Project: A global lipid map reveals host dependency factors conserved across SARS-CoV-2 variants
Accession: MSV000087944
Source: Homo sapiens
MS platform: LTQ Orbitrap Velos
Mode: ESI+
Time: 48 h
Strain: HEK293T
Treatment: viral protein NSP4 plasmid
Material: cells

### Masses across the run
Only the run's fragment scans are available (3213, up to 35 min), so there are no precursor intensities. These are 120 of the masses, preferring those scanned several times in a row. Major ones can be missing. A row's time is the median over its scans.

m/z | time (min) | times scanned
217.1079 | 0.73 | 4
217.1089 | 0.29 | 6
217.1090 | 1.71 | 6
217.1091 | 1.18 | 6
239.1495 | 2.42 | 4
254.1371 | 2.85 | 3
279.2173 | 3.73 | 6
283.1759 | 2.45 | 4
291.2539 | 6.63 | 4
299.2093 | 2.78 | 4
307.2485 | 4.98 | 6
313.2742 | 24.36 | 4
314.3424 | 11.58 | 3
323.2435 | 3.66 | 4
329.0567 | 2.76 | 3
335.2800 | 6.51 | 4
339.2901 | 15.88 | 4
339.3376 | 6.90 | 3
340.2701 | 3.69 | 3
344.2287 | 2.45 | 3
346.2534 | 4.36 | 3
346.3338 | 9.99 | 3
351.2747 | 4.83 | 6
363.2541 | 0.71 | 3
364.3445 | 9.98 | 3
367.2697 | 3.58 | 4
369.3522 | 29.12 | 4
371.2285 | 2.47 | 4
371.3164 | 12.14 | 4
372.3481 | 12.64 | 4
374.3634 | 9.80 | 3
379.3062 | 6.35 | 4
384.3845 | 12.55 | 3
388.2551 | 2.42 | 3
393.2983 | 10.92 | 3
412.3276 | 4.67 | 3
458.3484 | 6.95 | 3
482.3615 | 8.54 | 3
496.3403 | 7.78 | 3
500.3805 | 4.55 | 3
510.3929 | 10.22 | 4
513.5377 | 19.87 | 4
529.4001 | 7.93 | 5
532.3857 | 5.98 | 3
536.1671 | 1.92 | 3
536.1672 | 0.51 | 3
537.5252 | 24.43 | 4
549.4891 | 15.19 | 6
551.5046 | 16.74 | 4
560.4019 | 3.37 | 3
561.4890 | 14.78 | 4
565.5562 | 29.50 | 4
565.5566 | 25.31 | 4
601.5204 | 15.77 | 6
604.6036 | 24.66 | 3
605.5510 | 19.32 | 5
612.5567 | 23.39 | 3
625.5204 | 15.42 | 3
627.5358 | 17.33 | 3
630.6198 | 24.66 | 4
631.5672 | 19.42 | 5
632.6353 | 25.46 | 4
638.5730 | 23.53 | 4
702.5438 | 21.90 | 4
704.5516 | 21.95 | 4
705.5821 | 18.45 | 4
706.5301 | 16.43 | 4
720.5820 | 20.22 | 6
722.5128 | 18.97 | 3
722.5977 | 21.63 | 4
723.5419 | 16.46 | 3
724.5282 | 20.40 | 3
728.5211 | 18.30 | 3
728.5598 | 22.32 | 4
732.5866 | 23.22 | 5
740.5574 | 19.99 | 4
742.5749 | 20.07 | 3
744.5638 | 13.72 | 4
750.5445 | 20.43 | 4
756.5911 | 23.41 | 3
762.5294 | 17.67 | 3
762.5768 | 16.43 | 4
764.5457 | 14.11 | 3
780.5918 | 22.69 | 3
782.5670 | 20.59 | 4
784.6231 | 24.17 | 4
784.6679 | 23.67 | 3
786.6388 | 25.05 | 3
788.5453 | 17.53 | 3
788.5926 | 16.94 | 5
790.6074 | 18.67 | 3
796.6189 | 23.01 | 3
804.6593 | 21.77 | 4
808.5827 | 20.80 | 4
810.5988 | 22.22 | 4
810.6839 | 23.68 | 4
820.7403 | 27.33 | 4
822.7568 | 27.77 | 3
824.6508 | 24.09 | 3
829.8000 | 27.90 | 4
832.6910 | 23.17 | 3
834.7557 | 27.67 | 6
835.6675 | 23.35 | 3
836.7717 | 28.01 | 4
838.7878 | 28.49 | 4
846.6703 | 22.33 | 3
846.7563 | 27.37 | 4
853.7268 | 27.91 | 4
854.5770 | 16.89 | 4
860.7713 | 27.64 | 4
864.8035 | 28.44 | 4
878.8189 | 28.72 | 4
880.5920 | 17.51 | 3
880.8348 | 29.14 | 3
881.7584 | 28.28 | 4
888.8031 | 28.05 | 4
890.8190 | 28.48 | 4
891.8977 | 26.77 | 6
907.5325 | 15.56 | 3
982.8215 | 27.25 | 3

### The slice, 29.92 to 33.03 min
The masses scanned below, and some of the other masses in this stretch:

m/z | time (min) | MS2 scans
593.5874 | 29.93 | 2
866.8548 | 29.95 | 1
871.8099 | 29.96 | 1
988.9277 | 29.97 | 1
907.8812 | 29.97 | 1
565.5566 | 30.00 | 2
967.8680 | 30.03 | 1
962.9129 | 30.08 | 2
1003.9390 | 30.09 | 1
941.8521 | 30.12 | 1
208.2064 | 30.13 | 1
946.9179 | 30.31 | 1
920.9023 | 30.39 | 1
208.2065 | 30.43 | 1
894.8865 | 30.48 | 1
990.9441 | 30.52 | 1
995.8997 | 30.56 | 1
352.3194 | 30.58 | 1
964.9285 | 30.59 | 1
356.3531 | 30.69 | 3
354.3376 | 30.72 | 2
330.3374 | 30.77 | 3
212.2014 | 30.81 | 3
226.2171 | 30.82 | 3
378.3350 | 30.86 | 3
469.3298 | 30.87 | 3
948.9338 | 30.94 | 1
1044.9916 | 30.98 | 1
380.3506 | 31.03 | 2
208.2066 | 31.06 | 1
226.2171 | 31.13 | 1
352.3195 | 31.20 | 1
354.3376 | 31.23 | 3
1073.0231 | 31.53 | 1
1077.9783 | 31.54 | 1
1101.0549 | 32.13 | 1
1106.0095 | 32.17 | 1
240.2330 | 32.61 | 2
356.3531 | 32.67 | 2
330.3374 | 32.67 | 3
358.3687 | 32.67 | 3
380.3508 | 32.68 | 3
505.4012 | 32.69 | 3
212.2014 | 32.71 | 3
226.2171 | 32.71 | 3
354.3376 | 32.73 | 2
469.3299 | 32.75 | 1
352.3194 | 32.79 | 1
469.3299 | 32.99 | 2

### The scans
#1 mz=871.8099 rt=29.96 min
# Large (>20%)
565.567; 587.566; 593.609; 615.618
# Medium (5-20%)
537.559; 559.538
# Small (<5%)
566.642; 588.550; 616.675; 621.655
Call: Ion formula probably C55H108NaO5+. Another ion of the same compound would help confirm this.

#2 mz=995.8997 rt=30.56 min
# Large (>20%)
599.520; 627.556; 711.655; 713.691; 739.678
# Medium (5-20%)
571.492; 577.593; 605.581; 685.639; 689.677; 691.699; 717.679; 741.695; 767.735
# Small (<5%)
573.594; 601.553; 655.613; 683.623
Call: Ion formula probably C65H119O6+. A better scan would help confirm this.

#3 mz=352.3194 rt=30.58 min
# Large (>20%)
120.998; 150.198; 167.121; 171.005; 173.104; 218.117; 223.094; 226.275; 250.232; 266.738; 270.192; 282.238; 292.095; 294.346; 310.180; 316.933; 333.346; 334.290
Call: Ion formula probably C20H43NNaO2+. Another ion of the same compound would help confirm this. Some main peaks are unassigned, so the spectrum may be mixed.

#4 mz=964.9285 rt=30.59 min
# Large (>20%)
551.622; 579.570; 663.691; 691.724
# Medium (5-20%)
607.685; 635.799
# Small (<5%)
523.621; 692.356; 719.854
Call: Ion formula probably C61H122NO6+. Class: Glycerolipids. A better scan would help confirm this.

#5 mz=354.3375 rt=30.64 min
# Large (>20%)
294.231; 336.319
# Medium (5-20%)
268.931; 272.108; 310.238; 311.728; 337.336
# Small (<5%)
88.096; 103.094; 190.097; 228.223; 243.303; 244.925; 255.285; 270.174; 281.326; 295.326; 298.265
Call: Ion formula probably C22H44NO2+. Some main peaks are unassigned, so the spectrum may be mixed.

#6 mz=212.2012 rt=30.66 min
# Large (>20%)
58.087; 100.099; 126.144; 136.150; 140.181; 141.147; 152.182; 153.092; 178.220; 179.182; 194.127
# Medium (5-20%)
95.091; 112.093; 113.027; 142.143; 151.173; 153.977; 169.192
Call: Ion formula probably C13H26NO+. Some main peaks are unassigned, so the spectrum may be mixed.

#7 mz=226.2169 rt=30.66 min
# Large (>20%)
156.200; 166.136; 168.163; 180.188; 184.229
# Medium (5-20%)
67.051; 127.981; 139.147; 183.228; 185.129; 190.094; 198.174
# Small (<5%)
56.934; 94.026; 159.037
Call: Ion formula probably C14H28NO+.

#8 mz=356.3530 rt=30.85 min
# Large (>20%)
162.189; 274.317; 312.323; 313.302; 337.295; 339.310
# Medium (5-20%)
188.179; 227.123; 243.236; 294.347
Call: Ion formula probably C22H46NO2+.

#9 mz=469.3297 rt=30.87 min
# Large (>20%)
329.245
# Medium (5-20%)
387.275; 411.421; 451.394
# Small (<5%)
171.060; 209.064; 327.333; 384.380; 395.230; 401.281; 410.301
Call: Ion formula probably C28H46NaO4+. A better scan would help confirm this.
Peaks: m/z 329.245 C20H34NaO2+

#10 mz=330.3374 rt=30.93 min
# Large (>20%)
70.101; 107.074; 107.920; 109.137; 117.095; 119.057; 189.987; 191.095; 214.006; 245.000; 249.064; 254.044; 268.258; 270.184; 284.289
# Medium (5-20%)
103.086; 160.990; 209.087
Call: Ion formula probably C20H44NO2+. Some main peaks are unassigned, so the spectrum may be mixed.

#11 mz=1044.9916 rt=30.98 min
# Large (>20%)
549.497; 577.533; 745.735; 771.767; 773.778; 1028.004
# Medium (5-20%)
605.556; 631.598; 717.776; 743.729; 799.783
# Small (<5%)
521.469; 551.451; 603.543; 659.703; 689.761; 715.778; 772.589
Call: Ion formula probably C67H130NO6+. A better scan would help confirm this.

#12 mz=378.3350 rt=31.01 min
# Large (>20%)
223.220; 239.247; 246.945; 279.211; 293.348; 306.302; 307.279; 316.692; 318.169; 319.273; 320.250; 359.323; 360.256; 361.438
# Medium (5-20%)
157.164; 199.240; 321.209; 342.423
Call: Ion formula probably C22H45NNaO2+. Another ion of the same compound would help confirm this. Some main peaks are unassigned, so the spectrum may be mixed.

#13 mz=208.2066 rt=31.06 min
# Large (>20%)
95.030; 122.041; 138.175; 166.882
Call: Ion formula probably C14H26N+. Some main peaks are unassigned, so the spectrum may be mixed.

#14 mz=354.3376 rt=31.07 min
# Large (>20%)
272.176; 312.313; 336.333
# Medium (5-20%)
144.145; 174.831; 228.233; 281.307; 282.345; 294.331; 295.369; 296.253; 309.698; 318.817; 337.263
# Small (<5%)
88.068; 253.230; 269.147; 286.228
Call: Ion formula probably C22H44NO2+. Some main peaks are unassigned, so the spectrum may be mixed.

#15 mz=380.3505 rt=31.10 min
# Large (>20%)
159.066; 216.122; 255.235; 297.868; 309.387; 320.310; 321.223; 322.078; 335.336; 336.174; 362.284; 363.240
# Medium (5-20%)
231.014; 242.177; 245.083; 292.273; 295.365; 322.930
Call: Ion formula probably C22H47NNaO2+. Another ion of the same compound would help confirm this. Some main peaks are unassigned, so the spectrum may be mixed.

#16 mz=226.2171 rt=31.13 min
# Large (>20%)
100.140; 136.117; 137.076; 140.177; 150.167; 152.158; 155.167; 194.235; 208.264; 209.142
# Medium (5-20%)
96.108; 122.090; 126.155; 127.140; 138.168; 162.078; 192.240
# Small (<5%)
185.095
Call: Ion formula probably C14H28NO+. A better scan would help confirm this. Some main peaks are unassigned, so the spectrum may be mixed.

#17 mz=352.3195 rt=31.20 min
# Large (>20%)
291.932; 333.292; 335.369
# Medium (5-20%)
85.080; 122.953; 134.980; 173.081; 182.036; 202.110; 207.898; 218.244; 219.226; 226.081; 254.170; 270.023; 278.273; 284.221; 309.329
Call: Ion formula C20H43NNaO2+; adduct and structure open. Another ion of the same compound would help confirm this. Some main peaks are unassigned, so the spectrum may be mixed.

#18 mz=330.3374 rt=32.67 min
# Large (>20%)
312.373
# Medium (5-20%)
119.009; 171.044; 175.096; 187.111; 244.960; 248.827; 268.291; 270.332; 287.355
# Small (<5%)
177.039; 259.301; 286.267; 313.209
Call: Ion formula probably C20H44NO2+. Some main peaks are unassigned, so the spectrum may be mixed.

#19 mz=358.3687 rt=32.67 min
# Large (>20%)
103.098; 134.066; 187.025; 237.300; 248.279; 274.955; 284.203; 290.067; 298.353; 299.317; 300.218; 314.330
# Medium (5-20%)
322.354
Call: Ion formula probably C22H48NO2+. Some main peaks are unassigned, so the spectrum may be mixed.

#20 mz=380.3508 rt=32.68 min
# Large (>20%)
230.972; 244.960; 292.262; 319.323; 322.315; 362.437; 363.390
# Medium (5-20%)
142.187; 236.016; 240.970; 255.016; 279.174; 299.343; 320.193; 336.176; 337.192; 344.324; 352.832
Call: Ion formula probably C22H47NNaO2+. Another ion of the same compound would help confirm this.

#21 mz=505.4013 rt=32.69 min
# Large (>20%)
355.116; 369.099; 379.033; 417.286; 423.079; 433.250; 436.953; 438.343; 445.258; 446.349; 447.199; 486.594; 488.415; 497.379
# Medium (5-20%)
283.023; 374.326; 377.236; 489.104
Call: Ion formula probably C30H53N2O4+. A better scan would help confirm this. Some main peaks are unassigned, so the spectrum may be mixed.

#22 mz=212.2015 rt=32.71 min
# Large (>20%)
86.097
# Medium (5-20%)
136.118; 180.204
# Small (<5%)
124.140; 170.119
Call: Ion formula probably C13H26NO+.
Peaks: m/z 86.097 C5H12N+

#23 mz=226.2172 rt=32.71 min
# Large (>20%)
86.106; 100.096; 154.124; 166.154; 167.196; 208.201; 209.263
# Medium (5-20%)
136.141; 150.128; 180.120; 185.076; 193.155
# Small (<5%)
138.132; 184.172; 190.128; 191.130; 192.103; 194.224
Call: Ion formula probably C14H28NO+. A better scan would help confirm this. Some main peaks are unassigned, so the spectrum may be mixed.

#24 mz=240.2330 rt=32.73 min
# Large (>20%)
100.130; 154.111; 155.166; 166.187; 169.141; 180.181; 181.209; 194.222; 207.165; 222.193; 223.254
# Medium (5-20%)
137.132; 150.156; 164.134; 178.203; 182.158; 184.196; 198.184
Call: Ion formula probably C15H30NO+. A better scan would help confirm this. Some main peaks are unassigned, so the spectrum may be mixed.

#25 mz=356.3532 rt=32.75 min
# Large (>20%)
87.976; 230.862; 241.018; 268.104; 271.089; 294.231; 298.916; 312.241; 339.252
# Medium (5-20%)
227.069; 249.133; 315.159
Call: Ion formula probably C22H46NO2+. Some main peaks are unassigned, so the spectrum may be mixed.

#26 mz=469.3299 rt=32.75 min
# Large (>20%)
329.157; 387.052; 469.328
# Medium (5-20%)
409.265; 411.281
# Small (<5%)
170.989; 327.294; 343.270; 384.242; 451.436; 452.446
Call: Ion formula probably C28H46NaO4+. A better scan would help confirm this. Some main peaks are unassigned, so the spectrum may be mixed.

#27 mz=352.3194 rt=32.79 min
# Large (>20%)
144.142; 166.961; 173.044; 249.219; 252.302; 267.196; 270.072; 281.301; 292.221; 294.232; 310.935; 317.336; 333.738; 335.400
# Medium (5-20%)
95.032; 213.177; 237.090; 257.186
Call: Ion formula probably C20H43NNaO2+. Another ion of the same compound would help confirm this. Some main peaks are unassigned, so the spectrum may be mixed.

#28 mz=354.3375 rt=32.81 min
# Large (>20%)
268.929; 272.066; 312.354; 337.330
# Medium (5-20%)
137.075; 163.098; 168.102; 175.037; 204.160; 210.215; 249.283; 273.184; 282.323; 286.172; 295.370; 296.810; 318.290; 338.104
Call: Ion formula probably C22H44NO2+. A better scan would help confirm this. Some main peaks are unassigned, so the spectrum may be mixed.

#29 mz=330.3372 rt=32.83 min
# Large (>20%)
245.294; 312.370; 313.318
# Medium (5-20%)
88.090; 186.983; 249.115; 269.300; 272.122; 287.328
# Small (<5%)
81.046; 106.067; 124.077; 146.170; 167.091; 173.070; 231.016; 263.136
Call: Ion formula probably C20H44NO2+. Some main peaks are unassigned, so the spectrum may be mixed.

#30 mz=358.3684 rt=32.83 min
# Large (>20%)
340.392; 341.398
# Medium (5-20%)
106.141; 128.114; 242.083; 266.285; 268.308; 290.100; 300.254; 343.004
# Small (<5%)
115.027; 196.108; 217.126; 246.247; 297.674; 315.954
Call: Ion formula probably C22H48NO2+.

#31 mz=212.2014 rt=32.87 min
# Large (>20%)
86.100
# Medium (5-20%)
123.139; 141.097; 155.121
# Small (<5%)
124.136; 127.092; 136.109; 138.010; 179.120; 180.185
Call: Ion formula probably C13H26NO+. Some main peaks are unassigned, so the spectrum may be mixed.

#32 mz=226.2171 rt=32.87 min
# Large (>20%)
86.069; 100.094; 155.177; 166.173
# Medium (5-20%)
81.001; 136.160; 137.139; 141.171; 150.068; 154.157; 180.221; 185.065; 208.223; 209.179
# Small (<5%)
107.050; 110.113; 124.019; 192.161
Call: Ion formula probably C14H28NO+. A better scan would help confirm this. Some main peaks are unassigned, so the spectrum may be mixed.

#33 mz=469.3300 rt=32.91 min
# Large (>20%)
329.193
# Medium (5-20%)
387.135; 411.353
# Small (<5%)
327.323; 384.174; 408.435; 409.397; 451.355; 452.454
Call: Ion formula probably C28H46NaO4+. A better scan would help confirm this. Some main peaks are unassigned, so the spectrum may be mixed.

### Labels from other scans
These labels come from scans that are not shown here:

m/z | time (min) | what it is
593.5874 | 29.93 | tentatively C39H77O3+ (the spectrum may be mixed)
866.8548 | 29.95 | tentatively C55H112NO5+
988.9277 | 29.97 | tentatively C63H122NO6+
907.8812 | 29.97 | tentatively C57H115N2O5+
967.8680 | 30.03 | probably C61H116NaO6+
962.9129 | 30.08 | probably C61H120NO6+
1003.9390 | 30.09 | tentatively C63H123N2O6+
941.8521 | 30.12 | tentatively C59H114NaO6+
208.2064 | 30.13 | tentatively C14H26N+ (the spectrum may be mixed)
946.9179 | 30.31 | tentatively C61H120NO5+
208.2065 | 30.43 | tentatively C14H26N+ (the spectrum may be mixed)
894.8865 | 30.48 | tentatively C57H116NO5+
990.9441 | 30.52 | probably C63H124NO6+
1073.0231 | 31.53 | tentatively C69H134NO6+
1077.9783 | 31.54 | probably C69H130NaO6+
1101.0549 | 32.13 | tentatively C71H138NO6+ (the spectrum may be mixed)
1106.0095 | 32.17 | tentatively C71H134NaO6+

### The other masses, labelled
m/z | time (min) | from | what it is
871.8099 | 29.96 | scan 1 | tentatively C55H108NaO5+
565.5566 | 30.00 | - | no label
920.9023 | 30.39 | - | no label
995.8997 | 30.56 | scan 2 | tentatively C65H119O6+
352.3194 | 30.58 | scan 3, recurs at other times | tentatively C20H43NNaO2+ (the spectrum may be mixed) (perhaps background, or a peak's tail)
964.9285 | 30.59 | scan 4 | tentatively C61H122NO6+
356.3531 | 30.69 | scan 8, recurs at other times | tentatively C22H46NO2+ (perhaps background, or a peak's tail)
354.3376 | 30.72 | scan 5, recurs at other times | tentatively C22H44NO2+ (the spectrum may be mixed) (perhaps background, or a peak's tail)
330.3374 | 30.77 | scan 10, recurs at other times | tentatively C20H44NO2+ (the spectrum may be mixed) (perhaps background, or a peak's tail)
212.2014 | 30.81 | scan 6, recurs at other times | tentatively C13H26NO+ (the spectrum may be mixed) (perhaps background, or a peak's tail)
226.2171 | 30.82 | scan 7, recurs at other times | tentatively C14H28NO+ (perhaps background, or a peak's tail)
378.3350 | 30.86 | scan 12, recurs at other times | tentatively C22H45NNaO2+ (the spectrum may be mixed) (perhaps background, or a peak's tail)
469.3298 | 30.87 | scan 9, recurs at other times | tentatively C28H46NaO4+ (perhaps background, or a peak's tail)
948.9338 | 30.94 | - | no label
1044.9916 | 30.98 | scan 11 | tentatively C67H130NO6+
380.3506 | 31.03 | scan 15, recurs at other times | tentatively C22H47NNaO2+ (the spectrum may be mixed) (perhaps background, or a peak's tail)
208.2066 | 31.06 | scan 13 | tentatively C14H26N+ (the spectrum may be mixed)
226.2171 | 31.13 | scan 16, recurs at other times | tentatively C14H28NO+ (the spectrum may be mixed) (perhaps background, or a peak's tail)
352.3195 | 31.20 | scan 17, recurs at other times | probably C20H43NNaO2+ (the spectrum may be mixed) (perhaps background, or a peak's tail)
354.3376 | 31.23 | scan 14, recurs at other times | tentatively C22H44NO2+ (the spectrum may be mixed) (perhaps background, or a peak's tail)
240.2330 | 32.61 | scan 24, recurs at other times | tentatively C15H30NO+ (the spectrum may be mixed) (perhaps background, or a peak's tail)
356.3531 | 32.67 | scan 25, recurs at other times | tentatively C22H46NO2+ (the spectrum may be mixed) (perhaps background, or a peak's tail)
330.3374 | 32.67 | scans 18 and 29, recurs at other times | tentatively C20H44NO2+ (the spectrum may be mixed) (perhaps background, or a peak's tail)
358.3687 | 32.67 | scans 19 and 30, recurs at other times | tentatively C22H48NO2+ (the spectrum may be mixed) (perhaps background, or a peak's tail)
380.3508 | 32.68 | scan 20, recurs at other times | tentatively C22H47NNaO2+ (perhaps background, or a peak's tail)
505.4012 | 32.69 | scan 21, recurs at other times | tentatively C30H53N2O4+ (the spectrum may be mixed) (perhaps background, or a peak's tail)
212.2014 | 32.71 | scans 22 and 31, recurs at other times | tentatively C13H26NO+ (perhaps background, or a peak's tail)
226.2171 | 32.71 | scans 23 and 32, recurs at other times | tentatively C14H28NO+ (the spectrum may be mixed) (perhaps background, or a peak's tail)
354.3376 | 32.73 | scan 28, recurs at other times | tentatively C22H44NO2+ (the spectrum may be mixed) (perhaps background, or a peak's tail)
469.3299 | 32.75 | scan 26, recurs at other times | tentatively C28H46NaO4+ (the spectrum may be mixed) (perhaps background, or a peak's tail)
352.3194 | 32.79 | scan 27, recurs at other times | tentatively C20H43NNaO2+ (the spectrum may be mixed) (perhaps background, or a peak's tail)
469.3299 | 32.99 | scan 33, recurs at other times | tentatively C28H46NaO4+ (the spectrum may be mixed) (perhaps background, or a peak's tail)